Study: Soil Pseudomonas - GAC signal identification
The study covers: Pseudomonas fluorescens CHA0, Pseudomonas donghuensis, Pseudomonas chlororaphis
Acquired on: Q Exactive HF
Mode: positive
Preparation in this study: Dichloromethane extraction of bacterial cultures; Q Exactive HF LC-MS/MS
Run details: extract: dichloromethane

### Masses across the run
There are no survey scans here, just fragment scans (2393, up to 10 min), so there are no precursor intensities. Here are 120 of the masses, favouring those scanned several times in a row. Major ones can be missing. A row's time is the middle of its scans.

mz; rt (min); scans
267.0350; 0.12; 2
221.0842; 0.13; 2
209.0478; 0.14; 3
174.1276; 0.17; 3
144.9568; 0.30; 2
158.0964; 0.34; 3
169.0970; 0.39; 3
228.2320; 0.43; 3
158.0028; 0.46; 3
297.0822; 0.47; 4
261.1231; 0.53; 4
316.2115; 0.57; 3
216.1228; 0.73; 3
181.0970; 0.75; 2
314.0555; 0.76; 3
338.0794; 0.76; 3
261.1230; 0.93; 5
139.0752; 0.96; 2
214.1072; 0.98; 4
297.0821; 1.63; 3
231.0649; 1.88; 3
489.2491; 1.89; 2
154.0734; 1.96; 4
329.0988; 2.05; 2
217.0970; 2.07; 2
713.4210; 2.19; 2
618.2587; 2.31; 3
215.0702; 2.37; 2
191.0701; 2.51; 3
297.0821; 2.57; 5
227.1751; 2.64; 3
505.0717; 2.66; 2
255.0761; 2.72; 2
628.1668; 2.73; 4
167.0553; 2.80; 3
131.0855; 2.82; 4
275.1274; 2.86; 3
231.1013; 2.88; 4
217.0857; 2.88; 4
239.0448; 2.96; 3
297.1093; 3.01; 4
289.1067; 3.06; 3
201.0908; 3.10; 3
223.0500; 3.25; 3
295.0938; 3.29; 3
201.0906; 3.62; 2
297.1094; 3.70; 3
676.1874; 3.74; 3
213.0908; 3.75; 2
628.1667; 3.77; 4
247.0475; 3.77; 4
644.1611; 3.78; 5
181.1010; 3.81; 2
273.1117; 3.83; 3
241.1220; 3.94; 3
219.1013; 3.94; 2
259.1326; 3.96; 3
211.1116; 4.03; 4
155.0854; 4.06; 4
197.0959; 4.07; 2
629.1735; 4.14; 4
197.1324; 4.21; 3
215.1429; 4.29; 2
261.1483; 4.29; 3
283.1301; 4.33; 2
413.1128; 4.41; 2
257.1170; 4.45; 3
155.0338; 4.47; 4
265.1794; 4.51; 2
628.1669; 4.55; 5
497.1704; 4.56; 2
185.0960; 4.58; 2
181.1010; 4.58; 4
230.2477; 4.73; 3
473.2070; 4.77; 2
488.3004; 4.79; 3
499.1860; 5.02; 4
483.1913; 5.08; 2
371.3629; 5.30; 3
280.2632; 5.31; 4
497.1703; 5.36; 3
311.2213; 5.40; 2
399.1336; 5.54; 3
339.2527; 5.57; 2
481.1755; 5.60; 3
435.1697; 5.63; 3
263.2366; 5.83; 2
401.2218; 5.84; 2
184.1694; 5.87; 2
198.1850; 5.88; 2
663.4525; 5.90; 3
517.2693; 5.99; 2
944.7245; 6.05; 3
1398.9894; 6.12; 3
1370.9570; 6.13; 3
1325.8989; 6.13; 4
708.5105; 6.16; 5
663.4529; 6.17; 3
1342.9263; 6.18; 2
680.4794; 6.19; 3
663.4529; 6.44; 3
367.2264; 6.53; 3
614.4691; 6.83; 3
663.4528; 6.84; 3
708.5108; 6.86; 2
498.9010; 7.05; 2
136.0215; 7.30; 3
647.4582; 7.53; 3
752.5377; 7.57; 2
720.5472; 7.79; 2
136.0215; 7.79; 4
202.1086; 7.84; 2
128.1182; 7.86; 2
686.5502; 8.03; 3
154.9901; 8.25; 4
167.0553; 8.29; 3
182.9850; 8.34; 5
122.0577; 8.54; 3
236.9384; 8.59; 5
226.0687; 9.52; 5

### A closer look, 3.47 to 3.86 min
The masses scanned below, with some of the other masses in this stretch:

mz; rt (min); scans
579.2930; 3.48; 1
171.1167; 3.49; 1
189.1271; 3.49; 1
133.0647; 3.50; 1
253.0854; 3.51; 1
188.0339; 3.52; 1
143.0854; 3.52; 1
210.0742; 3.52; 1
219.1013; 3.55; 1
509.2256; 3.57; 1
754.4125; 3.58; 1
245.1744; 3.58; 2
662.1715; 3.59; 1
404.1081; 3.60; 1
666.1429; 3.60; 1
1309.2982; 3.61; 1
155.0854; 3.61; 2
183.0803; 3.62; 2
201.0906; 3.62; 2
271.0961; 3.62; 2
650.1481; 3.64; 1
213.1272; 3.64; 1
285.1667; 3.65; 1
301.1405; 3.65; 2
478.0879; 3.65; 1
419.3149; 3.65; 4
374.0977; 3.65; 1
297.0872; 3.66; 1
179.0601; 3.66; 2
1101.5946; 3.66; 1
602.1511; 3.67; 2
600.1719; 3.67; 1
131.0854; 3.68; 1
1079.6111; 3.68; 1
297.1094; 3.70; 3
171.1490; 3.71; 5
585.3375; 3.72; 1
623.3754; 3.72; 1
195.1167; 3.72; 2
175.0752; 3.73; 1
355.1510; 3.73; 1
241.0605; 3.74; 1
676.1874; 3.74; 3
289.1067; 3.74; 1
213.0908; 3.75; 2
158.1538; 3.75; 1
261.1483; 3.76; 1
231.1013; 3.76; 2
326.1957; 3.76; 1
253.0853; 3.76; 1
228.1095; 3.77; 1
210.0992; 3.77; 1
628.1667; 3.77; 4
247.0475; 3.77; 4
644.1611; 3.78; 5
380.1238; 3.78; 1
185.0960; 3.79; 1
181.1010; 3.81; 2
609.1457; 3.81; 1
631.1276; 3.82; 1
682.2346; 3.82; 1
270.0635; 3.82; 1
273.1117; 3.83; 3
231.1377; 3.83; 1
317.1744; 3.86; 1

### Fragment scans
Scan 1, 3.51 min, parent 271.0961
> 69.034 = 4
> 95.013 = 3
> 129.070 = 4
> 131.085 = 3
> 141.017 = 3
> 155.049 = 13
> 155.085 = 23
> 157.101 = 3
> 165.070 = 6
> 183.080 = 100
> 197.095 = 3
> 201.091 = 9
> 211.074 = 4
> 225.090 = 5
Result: Composition C16H15O4+; not identified further. Estimated probability 0.99.
Peak assignments:
- 225.090: C15H13O2+ loss of CH2O2
- 201.091: C13H13O2+ loss of C3H2O2
- 183.080: C13H11O+ loss of C3H4O3
- 165.070: C13H9+
- 155.085: C12H11+
- 155.049: C11H7O+

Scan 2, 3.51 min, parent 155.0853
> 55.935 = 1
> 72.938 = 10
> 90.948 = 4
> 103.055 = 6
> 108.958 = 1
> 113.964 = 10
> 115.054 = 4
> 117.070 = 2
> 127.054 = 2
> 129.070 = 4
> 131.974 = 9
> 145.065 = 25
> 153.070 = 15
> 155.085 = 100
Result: Composition C12H11+; not identified further. Possibly formed in the source.

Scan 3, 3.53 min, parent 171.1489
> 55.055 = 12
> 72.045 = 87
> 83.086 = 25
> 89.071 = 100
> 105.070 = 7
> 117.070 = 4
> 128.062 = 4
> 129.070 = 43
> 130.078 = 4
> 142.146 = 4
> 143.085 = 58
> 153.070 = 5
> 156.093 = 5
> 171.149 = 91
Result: C9H19N2O+; most likely C9H18N2O as [M+H]+. No structure assigned. A better scan would help confirm this. Estimated probability 0.81.
Peak assignments:
- 171.149: C9H19N2O+ (precursor)
- 89.071: C3H9N2O+ loss of C6H10
- 83.086: C6H11+ loss of C3H8N2O
- 72.045: C3H6NO+ loss of C6H13N
- 55.055: C4H7+
Structure candidates for C9H18N2O [M+H]+, most likely first:
- 3-Cyclohexyl-1,1-dimethylurea, CN(C)C(=O)NC1CCCCC1: 0.25
- not listed: 0.75

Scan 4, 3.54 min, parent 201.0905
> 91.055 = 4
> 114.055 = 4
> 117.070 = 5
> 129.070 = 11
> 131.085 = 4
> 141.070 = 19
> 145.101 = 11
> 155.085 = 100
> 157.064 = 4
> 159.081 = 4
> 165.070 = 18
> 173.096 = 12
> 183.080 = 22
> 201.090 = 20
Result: Composition C13H13O2+; not identified further. Estimated probability 1.00.
Peak assignments:
- 201.090: C13H13O2+ (precursor)
- 183.080: C13H11O+ loss of H2O
- 173.096: C12H13O+ loss of CO
- 165.070: C13H9+ loss of 2 H2O
- 157.064: C11H9O+ loss of C2H4O
- 155.085: C12H11+ loss of CH2O2
- 145.101: C11H13+ loss of C2O2
- 141.070: C11H9+ loss of C2H4O2
- 131.085: C10H11+ loss of C3H2O2
- 129.070: C10H9+ loss of C3H4O2
- 117.070: C9H9+ loss of C4H4O2
- 91.055: C7H7+

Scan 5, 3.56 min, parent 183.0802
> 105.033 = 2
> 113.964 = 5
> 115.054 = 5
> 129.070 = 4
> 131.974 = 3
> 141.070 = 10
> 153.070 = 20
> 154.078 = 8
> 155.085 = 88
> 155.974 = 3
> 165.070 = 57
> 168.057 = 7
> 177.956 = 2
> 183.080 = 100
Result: Composition C13H11O+; not identified further. Estimated probability 1.00.
Peak assignments:
- 183.080: C13H11O+ (precursor)
- 165.070: C13H9+ loss of H2O
- 155.085: C12H11+ loss of CO
- 153.070: C12H9+ loss of CH2O
- 141.070: C11H9+ loss of C2H2O
- 129.070: C10H9+ loss of C3H2O
- 115.054: C9H7+ loss of C4H4O

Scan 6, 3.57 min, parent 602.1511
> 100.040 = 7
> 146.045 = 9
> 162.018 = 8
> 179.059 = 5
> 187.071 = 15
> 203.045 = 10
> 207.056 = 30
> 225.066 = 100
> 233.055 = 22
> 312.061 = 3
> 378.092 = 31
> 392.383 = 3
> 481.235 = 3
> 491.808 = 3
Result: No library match. No confident formula. By mass alone: 146.045 C5H8NO4+, 100.040 C4H6NO2+.

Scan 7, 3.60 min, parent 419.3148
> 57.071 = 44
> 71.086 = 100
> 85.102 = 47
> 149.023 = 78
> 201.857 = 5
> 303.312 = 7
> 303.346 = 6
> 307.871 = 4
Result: C26H43O4+; most likely C26H42O4 as [M+H]+. No structure assigned. Estimated probability 0.97. Likely class: Benzene and substituted derivatives.
Peak assignments:
- 149.023: C8H5O3+
- 85.102: C6H13+
- 71.086: C5H11+
- 57.071: C4H9+

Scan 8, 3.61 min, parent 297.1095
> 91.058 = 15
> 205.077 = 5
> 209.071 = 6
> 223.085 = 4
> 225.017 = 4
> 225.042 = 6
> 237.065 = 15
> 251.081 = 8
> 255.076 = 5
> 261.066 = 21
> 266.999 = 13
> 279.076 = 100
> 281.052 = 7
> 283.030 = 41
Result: Composition C16H18NaO4+; not identified further. Another ion of the same compound would help confirm this. Much of the strong signal is not assigned to this ion.

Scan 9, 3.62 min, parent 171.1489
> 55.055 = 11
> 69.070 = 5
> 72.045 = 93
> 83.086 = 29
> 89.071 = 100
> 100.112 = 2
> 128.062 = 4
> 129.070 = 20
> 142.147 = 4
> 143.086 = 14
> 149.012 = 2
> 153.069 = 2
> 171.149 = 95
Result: C9H19N2O+; most likely C9H18N2O as [M+H]+. No structure assigned. Estimated probability 0.91.
Peak assignments:
- 171.149: C9H19N2O+ (precursor)
- 89.071: C3H9N2O+ loss of C6H10
- 83.086: C6H11+ loss of C3H8N2O
- 72.045: C3H6NO+ loss of C6H13N
- 69.070: C5H9+
- 55.055: C4H7+
Structure candidates for C9H18N2O [M+H]+, most likely first:
- 3-Cyclohexyl-1,1-dimethylurea, CN(C)C(=O)NC1CCCCC1: 0.49
- not listed: 0.51

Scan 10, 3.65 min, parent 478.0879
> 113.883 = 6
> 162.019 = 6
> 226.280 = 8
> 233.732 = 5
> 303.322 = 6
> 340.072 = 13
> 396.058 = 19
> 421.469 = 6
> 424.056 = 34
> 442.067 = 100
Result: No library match. No confident formula. Losses from the precursor: 2 H2O to 442.067, 3 H2O to 424.056.

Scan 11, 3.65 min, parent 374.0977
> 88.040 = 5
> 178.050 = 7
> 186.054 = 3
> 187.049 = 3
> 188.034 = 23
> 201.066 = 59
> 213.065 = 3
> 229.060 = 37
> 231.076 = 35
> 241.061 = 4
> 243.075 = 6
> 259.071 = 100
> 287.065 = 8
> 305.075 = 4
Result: C17H16N3O7+; most likely C17H15N3O7 as [M+H]+. No structure assigned. Estimated probability 0.81.
Peak assignments:
- 259.071: C13H11N2O4+
- 241.061: C13H9N2O3+
- 231.076: C12H11N2O3+
- 229.060: C12H9N2O3+
- 201.066: C11H9N2O2+
- 188.034: C10H6NO3+
- 178.050: C9H8NO3+
- 88.040: C3H6NO2+

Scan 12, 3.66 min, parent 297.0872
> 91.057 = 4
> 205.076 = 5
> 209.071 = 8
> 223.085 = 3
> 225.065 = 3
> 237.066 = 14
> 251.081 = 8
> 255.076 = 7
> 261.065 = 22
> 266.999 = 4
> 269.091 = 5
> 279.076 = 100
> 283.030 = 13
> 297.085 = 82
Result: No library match. Candidate ion formulas, none certain: C16H13N2O4+ 0.79. The first would be C16H12N2O4 as [M+H]+. If C16H13N2O4+: peaks explained: 279.076 C16H11N2O3+, 255.076 C14H11N2O3+, 237.066 C14H9N2O2+, 209.071 C13H9N2O+, 205.076 C14H9N2+. Losses from the precursor: C2H4O2 to 237.066.

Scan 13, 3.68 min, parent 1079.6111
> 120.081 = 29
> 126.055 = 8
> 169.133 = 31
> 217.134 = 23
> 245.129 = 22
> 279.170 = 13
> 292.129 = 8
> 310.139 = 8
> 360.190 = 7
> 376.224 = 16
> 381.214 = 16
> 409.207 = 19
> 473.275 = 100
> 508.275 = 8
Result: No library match. No confident formula. By mass alone: 126.055 C6H8NO2+, 120.081 C8H10N+. Commonly read as 120.081 (phenylalanine immonium), though other structures fit.

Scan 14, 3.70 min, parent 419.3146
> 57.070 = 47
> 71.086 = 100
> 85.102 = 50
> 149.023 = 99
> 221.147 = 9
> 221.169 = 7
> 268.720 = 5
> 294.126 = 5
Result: C26H43O4+; most likely C26H42O4 as [M+H]+. No structure assigned. Estimated probability 0.98. Likely class: Benzene and substituted derivatives.
Peak assignments:
- 149.023: C8H5O3+
- 85.102: C6H13+
- 71.086: C5H11+
- 57.070: C4H9+

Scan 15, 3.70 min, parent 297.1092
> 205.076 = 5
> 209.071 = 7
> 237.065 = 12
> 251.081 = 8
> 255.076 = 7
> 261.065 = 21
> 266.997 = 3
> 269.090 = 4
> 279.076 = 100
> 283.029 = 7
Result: Tentative composition C16H18NaO4+. Another ion of the same compound would help confirm this. Much of the strong signal is not assigned to this ion.

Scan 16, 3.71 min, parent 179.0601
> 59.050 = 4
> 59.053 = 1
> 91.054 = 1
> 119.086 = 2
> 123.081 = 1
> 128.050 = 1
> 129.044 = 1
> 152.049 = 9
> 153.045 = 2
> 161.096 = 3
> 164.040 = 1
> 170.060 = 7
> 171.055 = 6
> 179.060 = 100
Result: Composition C12H7N2+; not identified further. Possibly formed in the source.

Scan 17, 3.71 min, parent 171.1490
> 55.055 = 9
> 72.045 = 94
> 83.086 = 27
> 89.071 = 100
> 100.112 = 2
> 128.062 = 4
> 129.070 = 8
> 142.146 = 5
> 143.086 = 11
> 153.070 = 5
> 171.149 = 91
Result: C9H19N2O+; most likely C9H18N2O as [M+H]+. No structure assigned. Estimated probability 0.91.
Peak assignments:
- 171.149: C9H19N2O+ (precursor)
- 89.071: C3H9N2O+ loss of C6H10
- 83.086: C6H11+ loss of C3H8N2O
- 72.045: C3H6NO+ loss of C6H13N
- 55.055: C4H7+
Structure candidates for C9H18N2O [M+H]+, most likely first:
- 3-Cyclohexyl-1,1-dimethylurea, CN(C)C(=O)NC1CCCCC1: 0.49
- not listed: 0.51

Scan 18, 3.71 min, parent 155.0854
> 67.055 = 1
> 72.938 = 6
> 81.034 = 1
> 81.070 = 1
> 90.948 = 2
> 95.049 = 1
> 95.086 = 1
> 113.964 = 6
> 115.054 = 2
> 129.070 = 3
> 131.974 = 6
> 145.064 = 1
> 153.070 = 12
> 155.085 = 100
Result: Composition C12H11+; not identified further. Possibly formed in the source.

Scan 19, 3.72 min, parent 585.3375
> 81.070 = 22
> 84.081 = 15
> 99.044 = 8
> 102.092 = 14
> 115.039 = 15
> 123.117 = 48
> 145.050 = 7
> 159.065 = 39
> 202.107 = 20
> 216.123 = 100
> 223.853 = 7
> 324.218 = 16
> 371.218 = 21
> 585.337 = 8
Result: Tentative composition C29H49N2O10+. Estimated probability 0.58.
Peak assignments:
- 585.337: C29H49N2O10+ (precursor)
- 371.218: C18H31N2O6+
- 324.218: C18H30NO4+
- 216.123: C10H18NO4+
- 202.107: C9H16NO4+
- 159.065: C7H11O4+
- 145.050: C6H9O4+
- 123.117: C9H15+
- 115.039: C5H7O3+
- 102.092: C5H12NO+
- 99.044: C5H7O2+
- 84.081: C5H10N+
- 81.070: C6H9+

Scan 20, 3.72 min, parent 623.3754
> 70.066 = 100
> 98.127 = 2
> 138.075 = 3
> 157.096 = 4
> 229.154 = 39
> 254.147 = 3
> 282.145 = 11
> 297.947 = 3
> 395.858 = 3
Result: Tentative composition C30H51N6O8+. Estimated probability 0.81.
Peak assignments:
- 282.145: C13H20N3O4+
- 229.154: C11H21N2O3+
- 70.066: C4H8N+

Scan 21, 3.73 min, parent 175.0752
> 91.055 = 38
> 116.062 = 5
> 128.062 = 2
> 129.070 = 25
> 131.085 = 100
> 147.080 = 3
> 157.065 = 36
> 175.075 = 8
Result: Composition C11H11O2+; not identified further. Estimated probability 1.00.
Peak assignments:
- 175.075: C11H11O2+ (precursor)
- 157.065: C11H9O+ loss of H2O
- 131.085: C10H11+ loss of CO2
- 129.070: C10H9+ loss of CH2O2
- 91.055: C7H7+ loss of C4H4O2

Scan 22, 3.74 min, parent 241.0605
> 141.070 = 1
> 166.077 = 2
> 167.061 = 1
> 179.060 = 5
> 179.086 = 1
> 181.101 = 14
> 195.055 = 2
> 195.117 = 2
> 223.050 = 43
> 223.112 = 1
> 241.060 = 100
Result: C13H9N2O3+; most likely C13H8N2O3 as [M+H]+. No structure assigned. Estimated probability 0.98. Likely class: Diazanaphthalenes.
Peak assignments:
- 241.060: C13H9N2O3+ (precursor)
- 223.050: C13H7N2O2+ loss of H2O
- 195.055: C12H7N2O+ loss of CH2O2
- 179.060: C12H7N2+ loss of CH2O3
Structure candidates for C13H8N2O3 [M+H]+, most likely first:
- 2-Hydroxyphenanzine-1-Carboxylic acid, O=C(O)c1c2[nH]c3ccccc3nc-2ccc1=O: 0.10
- 6-hydroxyphenazine-1-carboxylic acid, O=C(O)c1cccc2nc3c(O)cccc3nc12: 0.10
- 1,4-DPCA, O=C(O)c1c[nH]c2c(ccc3cccnc32)c1=O: 0.07
- not listed: 0.73

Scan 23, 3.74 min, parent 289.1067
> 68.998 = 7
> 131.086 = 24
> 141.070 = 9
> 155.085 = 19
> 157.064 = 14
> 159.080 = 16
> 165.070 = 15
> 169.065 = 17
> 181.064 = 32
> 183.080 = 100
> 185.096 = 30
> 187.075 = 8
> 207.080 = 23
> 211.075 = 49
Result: C16H17O5+; most likely C16H16O5 as [M+H]+. No structure assigned. Estimated probability 0.83.
Peak assignments:
- 211.075: C14H11O2+ loss of C2H6O3
- 207.080: C15H11O+
- 187.075: C12H11O2+
- 185.096: C13H13O+
- 183.080: C13H11O+
- 181.064: C13H9O+
- 169.065: C12H9O+
- 165.070: C13H9+
- 159.080: C11H11O+
- 157.064: C11H9O+
- 155.085: C12H11+
- 141.070: C11H9+
- 131.086: C10H11+
- 68.998: C3HO2+

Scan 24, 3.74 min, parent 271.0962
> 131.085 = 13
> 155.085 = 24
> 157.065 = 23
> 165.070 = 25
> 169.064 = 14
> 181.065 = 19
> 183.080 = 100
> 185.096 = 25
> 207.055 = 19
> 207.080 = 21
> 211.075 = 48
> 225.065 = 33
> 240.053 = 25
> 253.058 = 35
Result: Composition C16H15O4+; not identified further. Estimated probability 0.99.
Peak assignments:
- 211.075: C14H11O2+ loss of C2H4O2
- 207.080: C15H11O+ loss of CH2O2 + H2O
- 185.096: C13H13O+ loss of C3H2O3
- 183.080: C13H11O+ loss of C3H4O3
- 181.065: C13H9O+ loss of C3H6O3
- 169.064: C12H9O+
- 165.070: C13H9+
- 157.065: C11H9O+
- 155.085: C12H11+
- 131.085: C10H11+

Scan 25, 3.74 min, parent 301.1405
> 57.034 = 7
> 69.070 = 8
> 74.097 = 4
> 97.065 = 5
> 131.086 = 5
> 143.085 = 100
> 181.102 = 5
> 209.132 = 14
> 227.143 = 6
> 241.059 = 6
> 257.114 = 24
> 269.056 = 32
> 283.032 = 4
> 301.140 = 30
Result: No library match. No confident formula. By mass alone: 143.085 C11H11+, 131.086 C10H11+, 69.070 C5H9+, 57.034 C3H5O+.

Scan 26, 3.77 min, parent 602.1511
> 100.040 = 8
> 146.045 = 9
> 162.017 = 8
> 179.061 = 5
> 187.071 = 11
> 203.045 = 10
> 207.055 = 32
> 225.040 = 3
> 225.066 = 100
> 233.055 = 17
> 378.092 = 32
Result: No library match. No confident formula. By mass alone: 146.045 C5H8NO4+, 100.040 C4H6NO2+.

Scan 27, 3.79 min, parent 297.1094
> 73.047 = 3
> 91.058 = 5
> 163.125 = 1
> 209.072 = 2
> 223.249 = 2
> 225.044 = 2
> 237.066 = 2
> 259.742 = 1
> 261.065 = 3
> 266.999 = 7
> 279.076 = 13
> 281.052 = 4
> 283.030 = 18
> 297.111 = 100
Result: Composition C16H18NaO4+; not identified further. Another ion of the same compound would help confirm this.

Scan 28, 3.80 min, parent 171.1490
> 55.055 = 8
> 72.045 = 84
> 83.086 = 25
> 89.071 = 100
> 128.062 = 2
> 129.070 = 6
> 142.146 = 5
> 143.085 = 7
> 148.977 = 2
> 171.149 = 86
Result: C9H19N2O+; most likely C9H18N2O as [M+H]+. No structure assigned. Estimated probability 0.90.
Peak assignments:
- 171.149: C9H19N2O+ (precursor)
- 89.071: C3H9N2O+ loss of C6H10
- 83.086: C6H11+ loss of C3H8N2O
- 72.045: C3H6NO+ loss of C6H13N
- 55.055: C4H7+
Structure candidates for C9H18N2O [M+H]+, most likely first:
- 3-Cyclohexyl-1,1-dimethylurea, CN(C)C(=O)NC1CCCCC1: 0.28
- not listed: 0.72

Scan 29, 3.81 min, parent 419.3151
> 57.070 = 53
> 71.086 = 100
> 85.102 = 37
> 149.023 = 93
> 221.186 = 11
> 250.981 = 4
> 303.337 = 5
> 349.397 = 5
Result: C26H43O4+; most likely C26H42O4 as [M+H]+. No structure assigned. Estimated probability 0.97.
Peak assignments:
- 149.023: C8H5O3+
- 85.102: C6H13+
- 71.086: C5H11+
- 57.070: C4H9+

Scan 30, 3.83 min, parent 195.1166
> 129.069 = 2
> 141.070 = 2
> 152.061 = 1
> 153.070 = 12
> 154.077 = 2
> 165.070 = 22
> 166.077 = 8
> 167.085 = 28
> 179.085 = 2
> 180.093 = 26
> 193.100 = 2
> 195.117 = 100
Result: Composition C15H15+; not identified further. Estimated probability 1.00.
Peak assignments:
- 195.117: C15H15+ (precursor)
- 180.093: C14H12+•
- 179.085: C14H11+ loss of CH4
- 167.085: C13H11+ loss of C2H4
- 166.077: C13H10+•
- 165.070: C13H9+ loss of C2H6
- 153.070: C12H9+ loss of C3H6
- 141.070: C11H9+ loss of C4H6
- 129.069: C10H9+ loss of C5H6

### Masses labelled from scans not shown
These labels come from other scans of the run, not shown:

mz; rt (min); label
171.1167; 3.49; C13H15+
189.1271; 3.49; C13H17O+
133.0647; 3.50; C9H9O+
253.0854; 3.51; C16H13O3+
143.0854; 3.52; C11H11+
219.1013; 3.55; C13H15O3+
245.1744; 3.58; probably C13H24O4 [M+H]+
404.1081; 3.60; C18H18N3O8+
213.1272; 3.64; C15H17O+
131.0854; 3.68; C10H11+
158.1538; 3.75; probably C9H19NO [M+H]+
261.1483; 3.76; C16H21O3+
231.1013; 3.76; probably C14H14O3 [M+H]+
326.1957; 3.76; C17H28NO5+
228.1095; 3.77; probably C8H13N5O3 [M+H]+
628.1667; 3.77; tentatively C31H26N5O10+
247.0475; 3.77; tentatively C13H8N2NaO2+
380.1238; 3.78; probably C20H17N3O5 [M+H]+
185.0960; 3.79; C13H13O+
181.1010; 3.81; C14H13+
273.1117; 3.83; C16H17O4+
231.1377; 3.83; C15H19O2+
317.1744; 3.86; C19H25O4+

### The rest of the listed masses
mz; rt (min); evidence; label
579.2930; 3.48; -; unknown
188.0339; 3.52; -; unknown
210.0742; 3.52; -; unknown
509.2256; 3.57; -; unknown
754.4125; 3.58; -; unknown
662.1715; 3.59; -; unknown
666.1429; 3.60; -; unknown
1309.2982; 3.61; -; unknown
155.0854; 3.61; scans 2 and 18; probably C12H11+
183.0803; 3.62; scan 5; C13H11O+
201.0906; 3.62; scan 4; C13H13O2+
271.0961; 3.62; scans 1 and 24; C16H15O4+
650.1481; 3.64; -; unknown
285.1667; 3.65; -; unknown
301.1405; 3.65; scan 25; unknown
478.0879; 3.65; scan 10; unknown
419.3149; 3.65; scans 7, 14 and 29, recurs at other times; probably C26H42O4 [M+H]+ (perhaps background, or a peak's tail)
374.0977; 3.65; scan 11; probably C17H15N3O7 [M+H]+
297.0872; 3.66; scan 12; unknown
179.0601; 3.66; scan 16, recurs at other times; probably C12H7N2+ (perhaps background, or a peak's tail)
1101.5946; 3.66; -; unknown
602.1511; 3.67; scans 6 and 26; unknown
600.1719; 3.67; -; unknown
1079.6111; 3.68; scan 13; unknown
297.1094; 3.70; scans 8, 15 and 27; probably C16H18NaO4+ (the spectrum may be mixed)
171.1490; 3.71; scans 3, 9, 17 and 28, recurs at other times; probably C9H18N2O [M+H]+ (perhaps background, or a peak's tail)
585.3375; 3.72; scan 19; tentatively C29H49N2O10+
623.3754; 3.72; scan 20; tentatively C30H51N6O8+
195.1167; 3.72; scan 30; C15H15+
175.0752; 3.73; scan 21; C11H11O2+
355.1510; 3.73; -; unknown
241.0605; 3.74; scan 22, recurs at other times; probably C13H8N2O3 [M+H]+ (perhaps background, or a peak's tail)
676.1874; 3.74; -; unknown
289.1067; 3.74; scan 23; probably C16H16O5 [M+H]+
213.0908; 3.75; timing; probably [M+H-H2O]+ of the molecule that gives 231.1013 (C14H14O3)
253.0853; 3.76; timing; probably [M+H-2H2O]+ of the molecule that gives 289.1067 (C16H16O5)
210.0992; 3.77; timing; probably [M+H-H2O]+ of the molecule that gives 228.1095 (C8H13N5O3)
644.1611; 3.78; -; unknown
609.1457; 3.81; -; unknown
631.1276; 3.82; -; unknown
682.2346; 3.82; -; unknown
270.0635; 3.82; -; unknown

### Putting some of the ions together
- At 3.74 min, 2 masses probably come from one molecule, C16H16O5: 289.1067 [M+H]+ and 253.0853 [M+H-2H2O]+.
- At 3.76 min, 2 masses probably come from one molecule, C14H14O3: 231.1013 [M+H]+ and 213.0908 [M+H-H2O]+.
- At 3.77 min, 2 masses probably come from one molecule, C8H13N5O3: 228.1095 [M+H]+ and 210.0992 [M+H-H2O]+.